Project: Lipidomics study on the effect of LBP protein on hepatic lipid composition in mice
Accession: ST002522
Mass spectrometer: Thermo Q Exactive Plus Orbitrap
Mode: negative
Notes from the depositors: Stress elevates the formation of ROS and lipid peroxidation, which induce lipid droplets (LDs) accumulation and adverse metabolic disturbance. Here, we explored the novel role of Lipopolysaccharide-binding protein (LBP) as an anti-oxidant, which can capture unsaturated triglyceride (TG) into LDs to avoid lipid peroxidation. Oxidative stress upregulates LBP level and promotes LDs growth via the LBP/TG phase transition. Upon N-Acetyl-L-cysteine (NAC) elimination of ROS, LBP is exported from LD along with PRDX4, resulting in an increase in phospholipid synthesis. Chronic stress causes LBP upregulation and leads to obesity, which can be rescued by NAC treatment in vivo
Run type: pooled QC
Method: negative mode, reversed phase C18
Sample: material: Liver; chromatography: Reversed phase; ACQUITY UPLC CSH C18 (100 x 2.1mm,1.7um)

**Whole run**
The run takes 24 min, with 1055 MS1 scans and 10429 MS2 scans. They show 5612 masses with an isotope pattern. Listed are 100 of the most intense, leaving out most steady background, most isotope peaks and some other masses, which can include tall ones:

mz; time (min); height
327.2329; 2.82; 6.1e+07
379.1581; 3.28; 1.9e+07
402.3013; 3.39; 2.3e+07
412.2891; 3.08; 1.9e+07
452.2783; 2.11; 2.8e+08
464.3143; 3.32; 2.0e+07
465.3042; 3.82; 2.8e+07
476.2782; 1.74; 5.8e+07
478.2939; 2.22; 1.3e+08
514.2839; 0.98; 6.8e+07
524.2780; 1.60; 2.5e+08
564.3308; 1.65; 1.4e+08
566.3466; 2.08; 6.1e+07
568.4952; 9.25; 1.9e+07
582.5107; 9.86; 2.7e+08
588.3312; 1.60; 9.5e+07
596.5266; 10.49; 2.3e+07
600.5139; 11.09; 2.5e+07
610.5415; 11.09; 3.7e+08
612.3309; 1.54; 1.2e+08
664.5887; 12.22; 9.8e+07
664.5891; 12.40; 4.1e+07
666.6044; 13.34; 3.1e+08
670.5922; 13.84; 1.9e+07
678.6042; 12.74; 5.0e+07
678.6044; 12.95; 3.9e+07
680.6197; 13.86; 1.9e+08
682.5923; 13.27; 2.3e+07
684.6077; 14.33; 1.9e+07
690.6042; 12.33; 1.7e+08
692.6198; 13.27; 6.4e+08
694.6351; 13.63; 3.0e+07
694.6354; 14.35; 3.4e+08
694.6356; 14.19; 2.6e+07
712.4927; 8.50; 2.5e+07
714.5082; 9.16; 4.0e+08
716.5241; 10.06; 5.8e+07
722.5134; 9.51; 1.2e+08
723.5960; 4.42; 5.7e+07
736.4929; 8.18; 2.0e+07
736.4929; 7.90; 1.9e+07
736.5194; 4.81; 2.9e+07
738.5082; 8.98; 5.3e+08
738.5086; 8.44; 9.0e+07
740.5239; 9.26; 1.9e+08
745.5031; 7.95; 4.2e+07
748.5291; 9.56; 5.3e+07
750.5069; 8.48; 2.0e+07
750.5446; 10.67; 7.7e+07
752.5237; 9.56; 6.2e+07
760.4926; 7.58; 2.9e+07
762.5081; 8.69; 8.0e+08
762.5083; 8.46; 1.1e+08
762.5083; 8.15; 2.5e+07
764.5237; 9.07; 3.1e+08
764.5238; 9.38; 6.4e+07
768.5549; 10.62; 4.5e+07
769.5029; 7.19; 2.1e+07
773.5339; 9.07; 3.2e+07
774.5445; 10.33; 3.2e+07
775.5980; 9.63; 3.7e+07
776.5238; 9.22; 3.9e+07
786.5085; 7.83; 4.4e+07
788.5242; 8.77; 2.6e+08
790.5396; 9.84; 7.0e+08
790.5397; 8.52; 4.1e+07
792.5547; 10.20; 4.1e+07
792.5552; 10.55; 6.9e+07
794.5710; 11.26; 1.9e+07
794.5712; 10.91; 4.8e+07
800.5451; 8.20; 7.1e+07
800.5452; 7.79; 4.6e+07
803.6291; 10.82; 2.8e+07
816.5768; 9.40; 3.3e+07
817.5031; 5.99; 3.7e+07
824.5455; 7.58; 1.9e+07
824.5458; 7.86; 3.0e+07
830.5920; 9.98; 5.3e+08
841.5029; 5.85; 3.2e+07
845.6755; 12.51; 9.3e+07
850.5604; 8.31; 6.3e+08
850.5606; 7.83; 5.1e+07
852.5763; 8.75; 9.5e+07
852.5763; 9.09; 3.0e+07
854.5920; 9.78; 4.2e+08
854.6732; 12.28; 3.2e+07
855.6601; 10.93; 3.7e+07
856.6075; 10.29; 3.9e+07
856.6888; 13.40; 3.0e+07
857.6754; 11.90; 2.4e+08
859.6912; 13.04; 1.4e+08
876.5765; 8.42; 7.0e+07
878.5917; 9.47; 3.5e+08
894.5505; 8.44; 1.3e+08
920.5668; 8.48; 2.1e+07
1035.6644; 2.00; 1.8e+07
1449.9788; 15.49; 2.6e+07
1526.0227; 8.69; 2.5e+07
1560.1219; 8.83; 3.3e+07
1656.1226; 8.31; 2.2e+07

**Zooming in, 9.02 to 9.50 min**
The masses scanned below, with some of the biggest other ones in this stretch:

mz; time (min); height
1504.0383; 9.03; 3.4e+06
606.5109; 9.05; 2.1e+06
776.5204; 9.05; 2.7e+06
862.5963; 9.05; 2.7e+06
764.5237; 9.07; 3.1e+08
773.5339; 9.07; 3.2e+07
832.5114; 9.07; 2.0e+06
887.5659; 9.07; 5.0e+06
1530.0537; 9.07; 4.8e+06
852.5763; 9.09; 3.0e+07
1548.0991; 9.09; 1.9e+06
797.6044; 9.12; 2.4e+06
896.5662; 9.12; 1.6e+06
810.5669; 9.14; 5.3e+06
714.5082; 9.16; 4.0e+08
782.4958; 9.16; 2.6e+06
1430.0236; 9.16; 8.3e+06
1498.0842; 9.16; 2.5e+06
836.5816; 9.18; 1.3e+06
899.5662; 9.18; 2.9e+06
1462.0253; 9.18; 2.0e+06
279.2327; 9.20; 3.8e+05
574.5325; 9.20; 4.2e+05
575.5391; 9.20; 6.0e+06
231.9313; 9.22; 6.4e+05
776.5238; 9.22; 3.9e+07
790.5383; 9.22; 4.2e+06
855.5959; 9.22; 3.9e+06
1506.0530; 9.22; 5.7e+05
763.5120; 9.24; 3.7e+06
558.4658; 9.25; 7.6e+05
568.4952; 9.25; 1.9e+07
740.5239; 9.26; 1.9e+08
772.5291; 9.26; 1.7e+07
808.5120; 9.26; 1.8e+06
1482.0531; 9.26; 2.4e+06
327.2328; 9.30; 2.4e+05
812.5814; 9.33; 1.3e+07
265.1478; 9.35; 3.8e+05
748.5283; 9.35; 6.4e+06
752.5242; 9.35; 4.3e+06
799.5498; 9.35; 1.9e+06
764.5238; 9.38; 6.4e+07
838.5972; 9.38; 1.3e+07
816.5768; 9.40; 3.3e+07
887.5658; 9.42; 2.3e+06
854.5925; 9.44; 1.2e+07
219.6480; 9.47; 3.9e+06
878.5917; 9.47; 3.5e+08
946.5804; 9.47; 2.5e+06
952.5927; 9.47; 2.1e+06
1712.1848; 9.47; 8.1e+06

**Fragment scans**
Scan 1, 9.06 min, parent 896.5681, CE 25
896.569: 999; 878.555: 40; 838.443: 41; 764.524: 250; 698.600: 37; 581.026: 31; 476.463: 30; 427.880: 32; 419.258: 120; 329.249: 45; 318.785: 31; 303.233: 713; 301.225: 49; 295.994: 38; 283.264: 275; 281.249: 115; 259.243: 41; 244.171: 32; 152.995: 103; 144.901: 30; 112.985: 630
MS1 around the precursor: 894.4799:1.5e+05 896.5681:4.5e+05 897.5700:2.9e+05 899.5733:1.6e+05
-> Best ion formula, uncertain: C48H83NO12P-. Another ion of the same compound would help confirm this. Confidence 0.65.
Peak assignments: 896.569 C48H83NO12P- (precursor); 878.555 C48H81NO11P- (H2O lost); 764.524 C43H75NO8P-; 329.249 C22H33O2-; 303.233 C20H31O2-; 283.264 C18H35O2-; 281.249 C18H33O2-; 259.243 C19H31-; 244.171 C16H22NO-; 152.995 C3H6O5P-

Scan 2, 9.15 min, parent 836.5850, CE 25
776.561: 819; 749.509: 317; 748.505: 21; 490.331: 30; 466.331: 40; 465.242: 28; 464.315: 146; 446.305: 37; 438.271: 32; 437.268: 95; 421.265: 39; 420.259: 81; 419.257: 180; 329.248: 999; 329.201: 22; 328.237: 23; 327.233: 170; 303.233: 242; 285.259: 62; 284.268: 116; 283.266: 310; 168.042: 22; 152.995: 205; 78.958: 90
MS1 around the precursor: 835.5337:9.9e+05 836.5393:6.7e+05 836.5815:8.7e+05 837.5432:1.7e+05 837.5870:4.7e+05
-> Best ion formula, uncertain: C47H83NO9P-. Confidence 0.74.
Peak assignments: 776.561 C45H79NO7P- (C2H4O2 lost); 464.315 C23H47NO6P-; 437.268 C21H42O7P-; 419.257 C21H40O6P-; 329.248 C22H33O2-; 327.233 C22H31O2-; 303.233 C20H31O2-; 285.259 C21H33-; 152.995 C3H6O5P-

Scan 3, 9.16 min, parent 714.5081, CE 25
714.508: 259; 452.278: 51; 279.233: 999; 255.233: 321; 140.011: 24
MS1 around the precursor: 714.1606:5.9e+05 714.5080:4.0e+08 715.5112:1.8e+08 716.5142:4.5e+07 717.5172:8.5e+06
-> [M-H]- of PE 16:0_18:2, C39H74NO8P (rule-based lipid annotation). Double-bond positions are not determined.
Peak assignments: 714.508 C39H73NO8P- (precursor); 452.278 C21H43NO7P-; 279.233 C18H31O2-; 255.233 C16H31O2-

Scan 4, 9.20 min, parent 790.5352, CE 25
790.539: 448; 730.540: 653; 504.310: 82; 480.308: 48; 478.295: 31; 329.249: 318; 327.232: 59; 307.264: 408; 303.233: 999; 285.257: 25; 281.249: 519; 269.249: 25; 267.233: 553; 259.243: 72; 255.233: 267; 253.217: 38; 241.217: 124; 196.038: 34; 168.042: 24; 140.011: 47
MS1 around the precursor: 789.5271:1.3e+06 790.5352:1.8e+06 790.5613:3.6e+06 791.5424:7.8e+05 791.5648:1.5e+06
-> Tentatively the lipid PE 38:3 (C43H80NO8P, [M+Na-2H]-). Another ion of the same compound would help confirm this. Confidence 0.61. The spectrum may be mixed.
Peak assignments: 790.539 C43H78NNaO8P- (precursor); 730.540 C40H77NO8P- (C3HNa lost); 504.310 C25H47NO7P-; 329.249 C22H33O2-; 327.232 C22H31O2-; 307.264 C20H35O2-; 303.233 C20H31O2-; 281.249 C18H33O2-; 267.233 C17H31O2-; 259.243 C19H31-; 255.233 C16H31O2-; 241.217 C15H29O2-

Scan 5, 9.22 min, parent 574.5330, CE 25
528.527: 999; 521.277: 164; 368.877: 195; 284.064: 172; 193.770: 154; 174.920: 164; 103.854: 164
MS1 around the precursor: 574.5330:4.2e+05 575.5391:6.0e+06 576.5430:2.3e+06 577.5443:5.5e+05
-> Reads as inorganic or metal-containing ion. Confidence 0.65.

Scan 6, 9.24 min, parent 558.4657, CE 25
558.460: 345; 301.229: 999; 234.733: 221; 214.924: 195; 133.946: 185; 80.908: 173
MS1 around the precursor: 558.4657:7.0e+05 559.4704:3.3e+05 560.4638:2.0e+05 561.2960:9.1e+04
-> Probably Cer 33:1;O2, C33H65NO3, as [M+Cl]-. Another ion of the same compound would help confirm this. Confidence 0.86.
Peak assignments: 558.460 C33H65ClNO3- (precursor); 301.229 C18H34ClO-

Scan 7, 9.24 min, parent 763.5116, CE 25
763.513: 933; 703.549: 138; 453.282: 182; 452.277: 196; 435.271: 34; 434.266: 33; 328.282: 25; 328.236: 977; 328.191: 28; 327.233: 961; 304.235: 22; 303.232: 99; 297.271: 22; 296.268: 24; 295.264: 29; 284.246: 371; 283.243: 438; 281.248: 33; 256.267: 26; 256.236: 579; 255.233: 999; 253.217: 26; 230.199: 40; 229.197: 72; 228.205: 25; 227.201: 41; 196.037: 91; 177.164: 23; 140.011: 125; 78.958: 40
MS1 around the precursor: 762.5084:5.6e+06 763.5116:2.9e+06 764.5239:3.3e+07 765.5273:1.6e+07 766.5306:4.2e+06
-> Probably PE 38:6, C43H74NO8P, as [M-H]-. The selected precursor is its M+1 isotope peak. Confidence 0.84.

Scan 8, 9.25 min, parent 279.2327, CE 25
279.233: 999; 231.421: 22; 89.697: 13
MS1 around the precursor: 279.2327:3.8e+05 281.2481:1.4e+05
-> Best ion formula, uncertain: C18H31O2-. A better scan would help confirm this.

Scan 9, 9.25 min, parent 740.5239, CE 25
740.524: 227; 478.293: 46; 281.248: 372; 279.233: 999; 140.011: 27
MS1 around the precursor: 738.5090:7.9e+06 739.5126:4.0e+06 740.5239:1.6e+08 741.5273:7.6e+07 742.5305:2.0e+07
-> Lipid: PE 18:1_18:2 (C41H76NO8P, [M-H]-). Double-bond positions are not determined.
Peak assignments: 740.524 C41H75NO8P- (precursor); 478.293 C23H45NO7P-; 281.248 C18H33O2-; 279.233 C18H31O2-

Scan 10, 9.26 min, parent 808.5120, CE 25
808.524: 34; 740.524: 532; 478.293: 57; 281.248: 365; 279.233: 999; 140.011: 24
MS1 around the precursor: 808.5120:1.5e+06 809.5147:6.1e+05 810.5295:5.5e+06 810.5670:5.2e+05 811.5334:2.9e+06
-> Appears at about the same time as scan 9, and together they fit one molecule, C41H76NO8P, as [M-H]- there and [M-H+HCOONa]- here. The ion is then C42H76NNaO10P-.
Peak assignments: 740.524 C41H75NO8P- (CHNaO2 lost); 281.248 C18H33O2-; 279.233 C18H31O2-

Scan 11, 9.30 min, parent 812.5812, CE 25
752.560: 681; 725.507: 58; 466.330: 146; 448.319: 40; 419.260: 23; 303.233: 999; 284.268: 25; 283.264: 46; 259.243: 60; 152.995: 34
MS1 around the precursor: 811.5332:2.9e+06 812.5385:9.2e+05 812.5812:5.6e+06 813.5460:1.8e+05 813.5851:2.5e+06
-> Tentatively the lipid PC O-36:4 (C44H82NO7P, [M+HCOO]-). Confidence 0.57.
Peak assignments: 752.560 C43H79NO7P- (C2H4O2 lost); 466.330 C23H49NO6P-; 448.319 C23H47NO5P-; 303.233 C20H31O2-; 283.264 C18H35O2-; 259.243 C19H31-

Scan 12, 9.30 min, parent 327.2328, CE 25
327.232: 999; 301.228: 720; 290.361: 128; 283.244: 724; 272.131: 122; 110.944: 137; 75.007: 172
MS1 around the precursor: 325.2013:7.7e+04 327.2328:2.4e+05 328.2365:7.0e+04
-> Ion formula C22H31O2-; adduct and structure open. A better scan would help confirm this.

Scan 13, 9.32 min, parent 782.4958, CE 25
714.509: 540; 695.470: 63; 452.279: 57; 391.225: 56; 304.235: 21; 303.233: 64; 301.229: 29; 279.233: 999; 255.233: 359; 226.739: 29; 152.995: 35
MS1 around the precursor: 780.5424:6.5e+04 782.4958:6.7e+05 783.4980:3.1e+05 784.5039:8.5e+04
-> Appears at about the same time as scan 3, and the two masses fit one molecule, C39H74NO8P, as [M-H]- there and [M-H+HCOONa]- here. So this ion is probably C40H74NNaO10P-.
Peak assignments: 714.509 C39H73NO8P- (CHNaO2 lost); 452.279 C21H43NO7P-; 303.233 C20H31O2-; 279.233 C18H31O2-; 255.233 C16H31O2-

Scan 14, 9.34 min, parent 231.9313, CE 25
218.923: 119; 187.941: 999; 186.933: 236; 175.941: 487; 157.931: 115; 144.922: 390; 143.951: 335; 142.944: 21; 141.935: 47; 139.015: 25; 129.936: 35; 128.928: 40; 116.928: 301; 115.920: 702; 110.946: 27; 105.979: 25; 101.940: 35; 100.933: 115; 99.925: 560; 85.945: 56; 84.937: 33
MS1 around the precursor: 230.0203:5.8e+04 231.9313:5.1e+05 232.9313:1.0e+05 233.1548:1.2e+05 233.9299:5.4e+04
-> Reads as inorganic or metal-containing ion. Confidence 0.80.

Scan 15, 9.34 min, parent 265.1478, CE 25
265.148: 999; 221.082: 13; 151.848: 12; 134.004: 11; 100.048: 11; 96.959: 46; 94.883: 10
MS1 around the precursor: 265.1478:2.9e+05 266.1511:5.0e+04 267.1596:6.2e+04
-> Reads as inorganic or metal-containing ion. A better scan would help confirm this. Confidence 0.78.

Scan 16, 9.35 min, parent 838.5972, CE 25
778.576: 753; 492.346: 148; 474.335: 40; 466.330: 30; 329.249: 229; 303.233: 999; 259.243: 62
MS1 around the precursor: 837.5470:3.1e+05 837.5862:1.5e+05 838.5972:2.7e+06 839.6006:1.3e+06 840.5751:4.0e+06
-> Ion C47H85NO9P-, likely [M+HCOO]- of C46H84NO7P; structure open. Confidence 0.93. Likely class: Glycerophospholipids.
Peak assignments: 778.576 C45H81NO7P- (C2H4O2 lost); 492.346 C25H51NO6P-; 329.249 C22H33O2-; 303.233 C20H31O2-; 259.243 C19H31-

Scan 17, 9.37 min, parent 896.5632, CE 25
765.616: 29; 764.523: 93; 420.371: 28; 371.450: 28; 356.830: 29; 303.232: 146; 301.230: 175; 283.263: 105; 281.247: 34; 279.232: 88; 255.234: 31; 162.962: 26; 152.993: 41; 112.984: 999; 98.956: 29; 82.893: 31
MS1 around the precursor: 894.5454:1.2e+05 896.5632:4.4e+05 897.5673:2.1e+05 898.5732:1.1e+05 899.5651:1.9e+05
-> Best ion formula, uncertain: C48H83NO12P-. Another ion of the same compound would help confirm this. Much of the strong signal is not assigned to this ion.

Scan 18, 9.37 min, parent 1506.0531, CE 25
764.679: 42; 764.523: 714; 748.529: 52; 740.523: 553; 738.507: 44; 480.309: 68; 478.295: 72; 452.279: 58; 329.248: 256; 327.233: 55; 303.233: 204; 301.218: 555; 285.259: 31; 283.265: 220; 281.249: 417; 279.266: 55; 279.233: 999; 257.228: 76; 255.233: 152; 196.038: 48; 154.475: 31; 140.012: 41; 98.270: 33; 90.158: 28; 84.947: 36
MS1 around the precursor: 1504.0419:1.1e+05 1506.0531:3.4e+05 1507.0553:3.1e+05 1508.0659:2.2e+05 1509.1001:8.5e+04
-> Best ion formula, uncertain: C84H151N2O16P2-. Another ion of the same compound would help confirm this. Confidence 0.57.
Peak assignments: 480.309 C23H47NO7P-; 452.279 C28H38NO4-; 303.233 C20H31O2-; 281.249 C18H33O2-; 279.233 C18H31O2-; 257.228 C19H29-; 255.233 C16H31O2-; 196.038 C5H11NO5P-; 140.012 C2H7NO4P-

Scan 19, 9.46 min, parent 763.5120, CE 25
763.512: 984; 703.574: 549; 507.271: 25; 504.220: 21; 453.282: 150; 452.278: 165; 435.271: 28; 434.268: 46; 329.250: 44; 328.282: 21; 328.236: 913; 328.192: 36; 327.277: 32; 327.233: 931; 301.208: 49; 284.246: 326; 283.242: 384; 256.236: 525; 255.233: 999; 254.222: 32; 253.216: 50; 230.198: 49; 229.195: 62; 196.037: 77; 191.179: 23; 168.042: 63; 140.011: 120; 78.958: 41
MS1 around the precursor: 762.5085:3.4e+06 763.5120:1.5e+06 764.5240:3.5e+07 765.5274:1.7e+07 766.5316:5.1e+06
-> Probably PE 38:6, C43H74NO8P, as [M-H]-. The selected precursor is its M+1 isotope peak. Confidence 0.84.

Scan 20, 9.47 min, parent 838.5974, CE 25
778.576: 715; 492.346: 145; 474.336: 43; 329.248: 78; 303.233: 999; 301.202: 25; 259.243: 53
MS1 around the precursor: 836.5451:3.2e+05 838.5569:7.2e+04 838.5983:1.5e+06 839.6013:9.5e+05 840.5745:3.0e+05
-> Ion C47H85NO9P-, likely [M+HCOO]- of C46H84NO7P; structure open. Confidence 0.93. Likely class: Glycerophospholipids.
Peak assignments: 778.576 C45H81NO7P- (C2H4O2 lost); 492.346 C25H51NO6P-; 474.336 C25H49NO5P-; 329.248 C22H33O2-; 303.233 C20H31O2-; 259.243 C19H31-

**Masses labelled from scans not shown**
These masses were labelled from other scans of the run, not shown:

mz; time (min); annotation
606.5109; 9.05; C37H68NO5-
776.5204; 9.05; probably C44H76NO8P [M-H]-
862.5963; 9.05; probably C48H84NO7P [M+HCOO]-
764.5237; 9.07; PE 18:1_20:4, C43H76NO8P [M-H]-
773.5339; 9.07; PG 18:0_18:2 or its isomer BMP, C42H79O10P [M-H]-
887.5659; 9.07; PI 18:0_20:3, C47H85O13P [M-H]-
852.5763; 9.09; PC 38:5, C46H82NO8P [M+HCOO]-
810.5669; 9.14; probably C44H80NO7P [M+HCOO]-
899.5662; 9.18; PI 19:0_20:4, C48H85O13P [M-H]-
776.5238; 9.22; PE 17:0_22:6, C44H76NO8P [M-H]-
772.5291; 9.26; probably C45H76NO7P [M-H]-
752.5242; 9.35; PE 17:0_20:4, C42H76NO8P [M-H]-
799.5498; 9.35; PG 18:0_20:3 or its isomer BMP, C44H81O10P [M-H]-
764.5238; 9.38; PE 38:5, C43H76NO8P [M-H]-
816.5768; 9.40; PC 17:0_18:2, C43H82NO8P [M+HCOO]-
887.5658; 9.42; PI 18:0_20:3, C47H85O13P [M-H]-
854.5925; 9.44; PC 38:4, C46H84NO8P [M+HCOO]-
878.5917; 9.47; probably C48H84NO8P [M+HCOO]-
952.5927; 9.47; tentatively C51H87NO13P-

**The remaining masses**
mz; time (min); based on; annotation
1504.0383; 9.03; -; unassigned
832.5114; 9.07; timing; probably [M-H+HCOONa]- of the molecule that gives 764.5237 (PE 18:1_20:4)
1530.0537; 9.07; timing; probably [2M-H]- of the molecule that gives 764.5237 (PE 18:1_20:4)
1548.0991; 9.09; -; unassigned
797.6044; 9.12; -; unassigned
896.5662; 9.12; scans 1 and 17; tentatively C48H83NO12P-
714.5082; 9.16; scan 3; PE 16:0_18:2, C39H74NO8P [M-H]-
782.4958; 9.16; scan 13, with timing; probably [M-H+HCOONa]- of the molecule that gives 714.5082 (PE 16:0_18:2)
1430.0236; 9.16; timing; probably [2M-H]- of the molecule that gives 714.5082 (PE 16:0_18:2)
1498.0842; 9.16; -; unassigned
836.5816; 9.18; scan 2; tentatively C47H83NO9P-
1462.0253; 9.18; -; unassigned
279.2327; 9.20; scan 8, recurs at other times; tentatively C18H31O2- (perhaps background, or a peak's tail)
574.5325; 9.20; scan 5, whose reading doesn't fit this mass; unassigned
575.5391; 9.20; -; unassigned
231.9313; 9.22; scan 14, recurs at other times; probably an inorganic or metal-containing ion (perhaps background, or a peak's tail)
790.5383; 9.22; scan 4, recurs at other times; tentatively PE 38:3, C43H80NO8P [M+Na-2H]- (the spectrum may be mixed) (perhaps background, or a peak's tail)
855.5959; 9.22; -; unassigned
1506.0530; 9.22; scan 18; tentatively C84H151N2O16P2-
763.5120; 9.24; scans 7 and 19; perhaps an isotope peak of C43H73NO8P-
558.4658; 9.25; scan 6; likely Cer 33:1;O2, C33H65NO3 [M+Cl]-
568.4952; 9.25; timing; probably [M+HCOO]- of the molecule that gives 558.4658 (likely Cer 33:1;O2)
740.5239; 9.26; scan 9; PE 18:1_18:2, C41H76NO8P [M-H]-
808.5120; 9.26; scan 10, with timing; probably [M-H+HCOONa]- of the molecule that gives 740.5239 (PE 18:1_18:2)
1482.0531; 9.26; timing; probably [2M-H]- of the molecule that gives 740.5239 (PE 18:1_18:2)
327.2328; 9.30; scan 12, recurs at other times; probably C22H31O2- (perhaps background, or a peak's tail)
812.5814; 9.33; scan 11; tentatively PC O-36:4, C44H82NO7P [M+HCOO]-
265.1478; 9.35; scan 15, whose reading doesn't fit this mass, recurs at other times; unassigned (perhaps background, or a peak's tail)
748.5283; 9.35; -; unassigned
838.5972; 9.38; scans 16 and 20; probably C46H84NO7P [M+HCOO]-
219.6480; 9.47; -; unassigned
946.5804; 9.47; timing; probably [M+HCOO+HCOONa]- of the molecule that gives 878.5917 (C48H84NO8P)
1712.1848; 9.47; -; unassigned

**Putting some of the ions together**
- At 9.07 min, 3 masses probably come from one molecule, PE 18:1_20:4 (C43H76NO8P): 764.5237 [M-H]-, 832.5114 [M-H+HCOONa]- and 1530.0537 [2M-H]-.
- At 9.16 min, 3 masses probably come from one molecule, PE 16:0_18:2 (C39H74NO8P): 714.5082 [M-H]-, 782.4958 [M-H+HCOONa]- and 1430.0236 [2M-H]-.
- At 9.25 min, 2 masses probably come from one molecule, likely Cer 33:1;O2 (C33H65NO3): 558.4658 [M+Cl]- and 568.4952 [M+HCOO]-.
- At 9.26 min, 3 masses probably come from one molecule, PE 18:1_18:2 (C41H76NO8P): 740.5239 [M-H]-, 808.5120 [M-H+HCOONa]- and 1482.0531 [2M-H]-.
- At 9.47 min, 2 masses probably come from one molecule, C48H84NO8P: 878.5917 [M+HCOO]- and 946.5804 [M+HCOO+HCOONa]-.